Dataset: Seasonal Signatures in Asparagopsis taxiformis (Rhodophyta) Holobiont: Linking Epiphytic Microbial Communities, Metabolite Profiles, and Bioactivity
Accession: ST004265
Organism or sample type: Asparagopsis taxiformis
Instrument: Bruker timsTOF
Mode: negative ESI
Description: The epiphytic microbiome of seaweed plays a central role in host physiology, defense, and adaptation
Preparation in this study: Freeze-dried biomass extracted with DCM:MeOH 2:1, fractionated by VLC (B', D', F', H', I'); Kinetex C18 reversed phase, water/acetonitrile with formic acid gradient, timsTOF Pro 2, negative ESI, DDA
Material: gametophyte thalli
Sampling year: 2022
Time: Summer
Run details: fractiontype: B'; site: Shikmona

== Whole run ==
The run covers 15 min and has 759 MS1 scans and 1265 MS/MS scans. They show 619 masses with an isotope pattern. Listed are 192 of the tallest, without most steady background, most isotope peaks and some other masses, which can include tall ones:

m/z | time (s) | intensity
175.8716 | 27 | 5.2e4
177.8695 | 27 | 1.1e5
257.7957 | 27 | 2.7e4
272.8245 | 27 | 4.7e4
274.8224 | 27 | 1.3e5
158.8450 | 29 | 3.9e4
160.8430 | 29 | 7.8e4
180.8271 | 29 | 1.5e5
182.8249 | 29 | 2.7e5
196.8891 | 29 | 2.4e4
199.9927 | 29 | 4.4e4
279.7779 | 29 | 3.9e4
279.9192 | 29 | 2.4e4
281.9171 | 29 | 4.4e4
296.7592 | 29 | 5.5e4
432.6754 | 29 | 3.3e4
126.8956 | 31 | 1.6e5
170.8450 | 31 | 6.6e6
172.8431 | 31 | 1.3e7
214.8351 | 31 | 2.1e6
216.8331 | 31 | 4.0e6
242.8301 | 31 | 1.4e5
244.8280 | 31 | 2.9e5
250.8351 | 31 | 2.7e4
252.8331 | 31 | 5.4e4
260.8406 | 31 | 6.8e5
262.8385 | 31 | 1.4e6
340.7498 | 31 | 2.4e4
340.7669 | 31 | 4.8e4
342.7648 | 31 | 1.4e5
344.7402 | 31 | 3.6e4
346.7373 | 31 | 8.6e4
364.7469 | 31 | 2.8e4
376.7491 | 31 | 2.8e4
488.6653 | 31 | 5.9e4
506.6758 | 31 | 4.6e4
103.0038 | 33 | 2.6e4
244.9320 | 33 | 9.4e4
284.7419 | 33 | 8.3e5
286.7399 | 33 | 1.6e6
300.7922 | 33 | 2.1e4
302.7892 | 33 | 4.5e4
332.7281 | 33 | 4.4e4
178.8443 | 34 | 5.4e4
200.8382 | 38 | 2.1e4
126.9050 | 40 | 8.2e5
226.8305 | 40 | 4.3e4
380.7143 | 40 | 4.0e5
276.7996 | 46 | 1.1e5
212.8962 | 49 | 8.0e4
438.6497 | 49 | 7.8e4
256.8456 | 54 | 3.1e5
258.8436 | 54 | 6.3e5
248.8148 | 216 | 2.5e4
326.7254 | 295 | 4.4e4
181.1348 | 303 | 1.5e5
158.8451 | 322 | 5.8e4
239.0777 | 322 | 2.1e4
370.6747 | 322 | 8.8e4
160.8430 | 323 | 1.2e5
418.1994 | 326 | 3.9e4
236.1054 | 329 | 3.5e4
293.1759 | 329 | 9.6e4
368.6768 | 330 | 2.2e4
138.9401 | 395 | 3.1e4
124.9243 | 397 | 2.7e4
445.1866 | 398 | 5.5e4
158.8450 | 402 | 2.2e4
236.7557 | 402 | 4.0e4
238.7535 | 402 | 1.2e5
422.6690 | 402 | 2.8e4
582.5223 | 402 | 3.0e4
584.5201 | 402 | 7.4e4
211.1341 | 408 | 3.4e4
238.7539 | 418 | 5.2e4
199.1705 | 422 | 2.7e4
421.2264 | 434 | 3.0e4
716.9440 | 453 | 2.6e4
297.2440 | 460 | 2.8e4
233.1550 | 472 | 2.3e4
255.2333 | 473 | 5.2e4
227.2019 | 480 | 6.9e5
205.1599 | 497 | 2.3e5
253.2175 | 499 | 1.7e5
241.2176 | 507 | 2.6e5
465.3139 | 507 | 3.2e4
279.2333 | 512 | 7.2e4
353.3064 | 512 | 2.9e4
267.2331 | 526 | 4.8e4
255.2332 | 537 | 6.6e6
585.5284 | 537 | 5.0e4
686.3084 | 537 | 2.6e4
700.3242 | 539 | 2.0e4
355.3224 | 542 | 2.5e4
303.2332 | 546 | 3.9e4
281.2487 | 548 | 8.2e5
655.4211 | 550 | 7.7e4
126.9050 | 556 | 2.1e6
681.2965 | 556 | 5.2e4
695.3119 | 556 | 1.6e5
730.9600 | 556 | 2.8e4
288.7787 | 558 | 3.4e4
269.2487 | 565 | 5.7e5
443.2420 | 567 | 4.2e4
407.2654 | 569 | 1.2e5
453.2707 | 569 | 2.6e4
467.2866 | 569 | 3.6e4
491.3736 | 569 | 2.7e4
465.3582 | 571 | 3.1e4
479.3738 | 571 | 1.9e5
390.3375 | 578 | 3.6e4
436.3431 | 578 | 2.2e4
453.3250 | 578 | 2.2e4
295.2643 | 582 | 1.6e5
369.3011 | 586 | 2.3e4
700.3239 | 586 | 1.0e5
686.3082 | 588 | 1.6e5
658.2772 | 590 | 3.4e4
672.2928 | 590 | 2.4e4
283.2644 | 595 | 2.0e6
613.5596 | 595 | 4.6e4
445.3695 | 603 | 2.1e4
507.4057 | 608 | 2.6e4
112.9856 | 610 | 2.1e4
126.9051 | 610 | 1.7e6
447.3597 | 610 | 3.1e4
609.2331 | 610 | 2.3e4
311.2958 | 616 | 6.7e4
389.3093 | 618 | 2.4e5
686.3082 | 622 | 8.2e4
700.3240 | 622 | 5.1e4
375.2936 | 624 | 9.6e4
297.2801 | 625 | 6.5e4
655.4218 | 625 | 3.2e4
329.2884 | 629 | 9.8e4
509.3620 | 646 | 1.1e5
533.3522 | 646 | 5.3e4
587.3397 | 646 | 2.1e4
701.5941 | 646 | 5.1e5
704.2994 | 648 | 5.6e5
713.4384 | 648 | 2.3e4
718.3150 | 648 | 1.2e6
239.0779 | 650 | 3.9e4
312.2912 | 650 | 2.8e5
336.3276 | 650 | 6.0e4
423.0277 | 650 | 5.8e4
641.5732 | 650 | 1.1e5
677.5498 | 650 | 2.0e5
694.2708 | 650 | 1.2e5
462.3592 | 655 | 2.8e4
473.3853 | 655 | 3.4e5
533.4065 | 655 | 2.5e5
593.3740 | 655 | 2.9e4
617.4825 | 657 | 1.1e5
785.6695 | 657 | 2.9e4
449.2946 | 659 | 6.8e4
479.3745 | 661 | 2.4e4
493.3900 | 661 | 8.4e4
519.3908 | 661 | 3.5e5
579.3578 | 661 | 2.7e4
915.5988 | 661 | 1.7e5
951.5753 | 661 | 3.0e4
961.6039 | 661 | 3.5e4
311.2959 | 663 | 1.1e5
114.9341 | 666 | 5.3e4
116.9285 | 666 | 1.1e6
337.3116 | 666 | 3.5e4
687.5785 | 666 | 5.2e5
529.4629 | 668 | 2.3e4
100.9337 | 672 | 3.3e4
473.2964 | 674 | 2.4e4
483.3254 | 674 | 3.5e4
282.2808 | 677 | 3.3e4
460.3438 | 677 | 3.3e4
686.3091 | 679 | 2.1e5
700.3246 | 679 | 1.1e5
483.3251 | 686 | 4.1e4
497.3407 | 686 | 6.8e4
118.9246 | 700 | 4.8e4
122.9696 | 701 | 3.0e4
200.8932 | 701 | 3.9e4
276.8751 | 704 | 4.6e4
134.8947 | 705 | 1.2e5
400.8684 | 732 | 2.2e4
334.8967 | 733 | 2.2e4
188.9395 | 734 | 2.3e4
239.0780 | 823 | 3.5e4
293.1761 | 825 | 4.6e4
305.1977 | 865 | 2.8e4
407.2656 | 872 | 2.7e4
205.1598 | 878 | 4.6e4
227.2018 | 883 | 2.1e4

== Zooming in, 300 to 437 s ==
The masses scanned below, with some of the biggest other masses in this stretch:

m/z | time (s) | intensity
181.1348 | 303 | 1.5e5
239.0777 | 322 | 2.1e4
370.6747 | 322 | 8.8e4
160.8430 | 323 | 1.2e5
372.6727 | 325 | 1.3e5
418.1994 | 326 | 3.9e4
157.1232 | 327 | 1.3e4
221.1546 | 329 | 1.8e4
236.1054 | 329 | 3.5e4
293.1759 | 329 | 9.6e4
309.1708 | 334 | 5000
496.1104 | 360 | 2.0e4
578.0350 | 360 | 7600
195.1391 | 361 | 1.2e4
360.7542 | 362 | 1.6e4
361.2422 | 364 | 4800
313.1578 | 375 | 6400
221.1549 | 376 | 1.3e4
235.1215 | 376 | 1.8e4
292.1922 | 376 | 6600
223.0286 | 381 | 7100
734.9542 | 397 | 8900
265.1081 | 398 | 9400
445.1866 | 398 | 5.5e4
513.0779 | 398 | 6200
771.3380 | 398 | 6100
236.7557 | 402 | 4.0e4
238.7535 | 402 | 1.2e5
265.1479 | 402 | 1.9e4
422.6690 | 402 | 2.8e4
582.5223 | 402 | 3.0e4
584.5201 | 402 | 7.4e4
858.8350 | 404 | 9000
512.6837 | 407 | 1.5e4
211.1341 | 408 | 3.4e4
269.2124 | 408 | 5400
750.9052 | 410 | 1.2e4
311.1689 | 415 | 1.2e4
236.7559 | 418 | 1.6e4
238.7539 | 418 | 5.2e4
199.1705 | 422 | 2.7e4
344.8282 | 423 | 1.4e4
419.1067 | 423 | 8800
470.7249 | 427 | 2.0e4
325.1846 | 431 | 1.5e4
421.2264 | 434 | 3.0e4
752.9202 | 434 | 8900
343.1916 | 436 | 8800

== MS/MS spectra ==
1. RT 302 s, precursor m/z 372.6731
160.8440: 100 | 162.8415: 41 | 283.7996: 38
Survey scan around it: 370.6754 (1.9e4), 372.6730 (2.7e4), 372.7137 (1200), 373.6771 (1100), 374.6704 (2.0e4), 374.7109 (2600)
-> Likely inorganic or metal-containing ion. A better scan would help confirm this. Confidence 0.78.

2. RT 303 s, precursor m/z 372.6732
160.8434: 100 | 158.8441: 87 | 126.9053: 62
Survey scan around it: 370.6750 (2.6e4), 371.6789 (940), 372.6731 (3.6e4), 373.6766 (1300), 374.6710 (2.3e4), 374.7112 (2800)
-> Likely inorganic or metal-containing ion. A better scan would help confirm this. Confidence 0.78.

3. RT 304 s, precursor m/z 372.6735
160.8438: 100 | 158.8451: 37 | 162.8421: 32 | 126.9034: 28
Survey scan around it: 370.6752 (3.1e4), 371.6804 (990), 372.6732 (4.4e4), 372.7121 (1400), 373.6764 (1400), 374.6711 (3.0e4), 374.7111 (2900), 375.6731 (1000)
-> Likely inorganic or metal-containing ion. A better scan would help confirm this. Confidence 0.78.

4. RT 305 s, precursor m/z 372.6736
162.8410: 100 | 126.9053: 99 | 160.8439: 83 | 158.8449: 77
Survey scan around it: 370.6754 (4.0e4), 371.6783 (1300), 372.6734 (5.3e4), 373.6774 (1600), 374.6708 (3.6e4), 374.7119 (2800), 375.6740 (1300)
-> Likely inorganic or metal-containing ion. A better scan would help confirm this. Confidence 0.78.

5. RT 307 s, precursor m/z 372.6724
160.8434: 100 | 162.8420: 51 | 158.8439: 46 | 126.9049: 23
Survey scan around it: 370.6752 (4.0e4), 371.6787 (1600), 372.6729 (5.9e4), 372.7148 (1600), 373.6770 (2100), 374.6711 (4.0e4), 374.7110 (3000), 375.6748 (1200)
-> Likely inorganic or metal-containing ion. A better scan would help confirm this. Confidence 0.78.

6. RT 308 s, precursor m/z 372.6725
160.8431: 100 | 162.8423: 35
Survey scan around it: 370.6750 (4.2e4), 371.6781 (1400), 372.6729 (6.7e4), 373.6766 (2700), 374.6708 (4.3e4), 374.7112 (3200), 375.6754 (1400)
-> Likely inorganic or metal-containing ion. A better scan would help confirm this. Confidence 0.78.

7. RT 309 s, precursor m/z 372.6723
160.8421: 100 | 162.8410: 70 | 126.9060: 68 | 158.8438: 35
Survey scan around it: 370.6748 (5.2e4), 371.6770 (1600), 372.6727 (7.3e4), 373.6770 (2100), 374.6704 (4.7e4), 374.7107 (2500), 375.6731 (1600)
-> Likely inorganic or metal-containing ion. A better scan would help confirm this. Confidence 0.78.

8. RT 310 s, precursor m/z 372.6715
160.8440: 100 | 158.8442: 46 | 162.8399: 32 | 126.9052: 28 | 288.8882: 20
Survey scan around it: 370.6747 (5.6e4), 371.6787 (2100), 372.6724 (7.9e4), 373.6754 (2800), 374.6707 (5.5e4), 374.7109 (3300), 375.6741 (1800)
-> Likely inorganic or metal-containing ion. A better scan would help confirm this. Confidence 0.77.

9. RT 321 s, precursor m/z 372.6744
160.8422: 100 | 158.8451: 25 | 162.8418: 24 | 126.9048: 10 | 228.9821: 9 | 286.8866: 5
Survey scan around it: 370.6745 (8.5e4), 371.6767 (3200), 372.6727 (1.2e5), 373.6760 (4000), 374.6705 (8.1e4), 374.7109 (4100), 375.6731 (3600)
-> Likely inorganic or metal-containing ion. A better scan would help confirm this. Confidence 0.78.

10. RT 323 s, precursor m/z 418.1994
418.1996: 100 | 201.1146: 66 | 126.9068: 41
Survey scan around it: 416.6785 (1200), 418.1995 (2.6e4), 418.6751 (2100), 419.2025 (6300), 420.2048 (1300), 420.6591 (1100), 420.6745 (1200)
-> C22H24N7O2-; most likely C22H25N7O2 as [M-H]-. No structure assigned. A better scan would help confirm this. Confidence 0.71.
Chance of each structure for C22H25N7O2 [M-H]-:
Cn1cc(-c2[nH]c3cc(NC(=O)C(N)C4CCCCC4)cc4c3c2C=NNC4=O)cn1: 28%
not listed: 72%

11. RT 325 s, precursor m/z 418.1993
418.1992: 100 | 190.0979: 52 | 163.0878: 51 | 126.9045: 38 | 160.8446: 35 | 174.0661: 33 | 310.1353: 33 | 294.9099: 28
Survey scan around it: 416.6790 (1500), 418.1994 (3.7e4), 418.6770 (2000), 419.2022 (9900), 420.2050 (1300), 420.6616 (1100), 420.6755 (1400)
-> C22H24N7O2-; most likely C22H25N7O2 as [M-H]-. No structure assigned. A better scan would help confirm this. Confidence 0.71.
Chance of each structure for C22H25N7O2 [M-H]-:
Cn1cc(-c2[nH]c3cc(NC(=O)C(N)C4CCCCC4)cc4c3c2C=NNC4=O)cn1: 28%
not listed: 72%

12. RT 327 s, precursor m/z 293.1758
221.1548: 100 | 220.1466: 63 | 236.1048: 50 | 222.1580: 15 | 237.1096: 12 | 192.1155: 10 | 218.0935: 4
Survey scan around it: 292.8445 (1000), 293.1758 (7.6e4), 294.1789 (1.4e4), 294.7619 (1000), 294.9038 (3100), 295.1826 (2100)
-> The ion is C17H25O4-. Confidence 1.00.

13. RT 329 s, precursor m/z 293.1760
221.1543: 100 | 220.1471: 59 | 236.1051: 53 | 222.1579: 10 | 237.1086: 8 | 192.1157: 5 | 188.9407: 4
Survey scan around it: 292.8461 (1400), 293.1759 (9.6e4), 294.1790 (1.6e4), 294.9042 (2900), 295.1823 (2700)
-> The ion is C17H25O4-. Confidence 1.00.

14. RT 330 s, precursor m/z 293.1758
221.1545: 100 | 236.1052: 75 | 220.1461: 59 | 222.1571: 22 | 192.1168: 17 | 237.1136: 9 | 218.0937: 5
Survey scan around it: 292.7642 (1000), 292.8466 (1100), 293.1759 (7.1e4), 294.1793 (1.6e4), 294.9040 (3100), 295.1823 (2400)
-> The ion is C17H25O4-. Confidence 1.00.

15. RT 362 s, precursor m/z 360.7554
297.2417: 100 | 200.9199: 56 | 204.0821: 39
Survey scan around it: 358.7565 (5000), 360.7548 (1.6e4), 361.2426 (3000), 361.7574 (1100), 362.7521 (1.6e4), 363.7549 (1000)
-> Likely inorganic or metal-containing ion. A better scan would help confirm this. Confidence 0.78.

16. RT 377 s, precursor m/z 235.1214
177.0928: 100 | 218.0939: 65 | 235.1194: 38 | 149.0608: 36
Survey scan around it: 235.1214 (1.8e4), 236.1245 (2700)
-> Tentative composition C11H15N4O2-. A better scan would help confirm this. Confidence 0.77.

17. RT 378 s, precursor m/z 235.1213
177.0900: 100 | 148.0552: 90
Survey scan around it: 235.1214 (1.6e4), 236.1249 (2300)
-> Tentative composition C11H15N4O2-. A better scan would help confirm this. Confidence 0.77.

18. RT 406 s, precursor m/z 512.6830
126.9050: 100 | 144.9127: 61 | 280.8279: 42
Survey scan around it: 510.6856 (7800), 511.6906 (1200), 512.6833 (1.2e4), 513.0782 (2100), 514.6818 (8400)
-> Likely inorganic or metal-containing ion. Confidence 0.80.

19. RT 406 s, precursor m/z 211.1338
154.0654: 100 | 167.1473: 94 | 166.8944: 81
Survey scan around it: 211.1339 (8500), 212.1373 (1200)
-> C12H19O3-; most likely C12H20O3 as [M-H]-. No structure assigned. Much of the strong signal is not assigned to this ion.

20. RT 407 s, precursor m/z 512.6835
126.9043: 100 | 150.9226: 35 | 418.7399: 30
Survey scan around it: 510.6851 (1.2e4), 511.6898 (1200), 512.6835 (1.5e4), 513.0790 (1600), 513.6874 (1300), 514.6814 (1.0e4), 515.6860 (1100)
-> Likely inorganic or metal-containing ion. A better scan would help confirm this. Confidence 0.78.

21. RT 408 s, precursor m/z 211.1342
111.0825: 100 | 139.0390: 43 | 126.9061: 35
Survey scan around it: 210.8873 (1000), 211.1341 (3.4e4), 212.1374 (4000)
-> C12H19O3-; most likely C12H20O3 as [M-H]-. No structure assigned. A better scan would help confirm this. Confidence 0.92.
Chance of each structure for C12H20O3 [M-H]-:
3,4-ditert-butyloxolane-2,5-dione, CC(C)(C)C1C(=O)OC(=O)C1C(C)(C)C: 12%
not listed: 88%

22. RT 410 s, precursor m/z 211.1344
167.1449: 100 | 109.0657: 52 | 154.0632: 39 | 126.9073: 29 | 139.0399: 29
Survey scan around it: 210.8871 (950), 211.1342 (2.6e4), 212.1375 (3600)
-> C12H19O3-; most likely C12H20O3 as [M-H]-. No structure assigned. Confidence 0.96.
Chance of each structure for C12H20O3 [M-H]-:
2-tert-butyl-5,5-dimethyl-4-oxohex-2-enoic acid, CC(C)(C)C(=O)C=C(C(=O)O)C(C)(C)C: 6%
3,3-bis(2-methylpropyl)oxolane-2,5-dione, CC(C)CC1(CC(C)C)CC(=O)OC1=O: 6%
3,5-ditert-butyl-5-hydroxyfuran-2-one, CC(C)(C)C1=CC(O)(C(C)(C)C)OC1=O: 6%
3,4-ditert-butyloxolane-2,5-dione, CC(C)(C)C1C(=O)OC(=O)C1C(C)(C)C: 3%
not listed: 79%

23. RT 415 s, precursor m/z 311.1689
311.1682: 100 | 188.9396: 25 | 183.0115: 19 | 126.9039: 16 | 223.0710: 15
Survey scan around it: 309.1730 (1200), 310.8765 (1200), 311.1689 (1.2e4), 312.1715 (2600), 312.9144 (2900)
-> The ion is C17H27O3S-. A better scan would help confirm this.

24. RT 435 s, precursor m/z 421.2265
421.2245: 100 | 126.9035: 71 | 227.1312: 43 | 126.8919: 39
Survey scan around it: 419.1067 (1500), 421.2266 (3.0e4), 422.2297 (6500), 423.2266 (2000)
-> Tentative composition C20H37O7S-. A better scan would help confirm this. Much of the strong signal is not assigned to this ion.

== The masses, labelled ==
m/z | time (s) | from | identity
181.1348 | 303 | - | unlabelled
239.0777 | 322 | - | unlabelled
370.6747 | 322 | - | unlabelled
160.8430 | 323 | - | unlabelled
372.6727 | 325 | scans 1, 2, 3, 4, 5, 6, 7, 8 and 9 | probably an inorganic or metal-containing ion
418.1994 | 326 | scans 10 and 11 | probably C22H25N7O2 [M-H]-
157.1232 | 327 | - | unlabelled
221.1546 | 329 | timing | probably an in-source fragment of the molecule that gives 293.1759 (C17H25O4-)
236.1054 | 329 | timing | probably an in-source fragment of the molecule that gives 293.1759 (C17H25O4-)
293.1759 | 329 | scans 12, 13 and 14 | C17H25O4-
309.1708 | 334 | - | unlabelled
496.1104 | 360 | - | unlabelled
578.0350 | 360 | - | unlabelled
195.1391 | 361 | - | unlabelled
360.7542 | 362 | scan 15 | probably an inorganic or metal-containing ion
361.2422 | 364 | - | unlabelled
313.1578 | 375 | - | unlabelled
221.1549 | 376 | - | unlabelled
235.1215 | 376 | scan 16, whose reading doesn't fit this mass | unlabelled
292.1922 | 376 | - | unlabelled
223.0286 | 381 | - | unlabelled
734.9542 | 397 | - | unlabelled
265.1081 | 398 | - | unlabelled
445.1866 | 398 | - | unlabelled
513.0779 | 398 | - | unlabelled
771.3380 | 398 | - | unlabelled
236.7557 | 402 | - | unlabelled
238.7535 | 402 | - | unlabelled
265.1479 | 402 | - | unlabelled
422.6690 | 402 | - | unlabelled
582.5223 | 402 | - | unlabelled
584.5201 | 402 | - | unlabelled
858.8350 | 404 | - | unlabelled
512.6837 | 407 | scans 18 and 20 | probably an inorganic or metal-containing ion
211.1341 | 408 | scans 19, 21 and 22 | probably C12H20O3 [M-H]- (the spectrum may be mixed)
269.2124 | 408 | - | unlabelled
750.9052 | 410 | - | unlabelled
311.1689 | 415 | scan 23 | probably C17H27O3S-
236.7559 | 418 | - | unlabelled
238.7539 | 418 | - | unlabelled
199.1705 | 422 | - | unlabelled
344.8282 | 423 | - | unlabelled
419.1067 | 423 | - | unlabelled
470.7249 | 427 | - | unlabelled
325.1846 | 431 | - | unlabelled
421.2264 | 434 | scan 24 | tentatively C20H37O7S- (the spectrum may be mixed)
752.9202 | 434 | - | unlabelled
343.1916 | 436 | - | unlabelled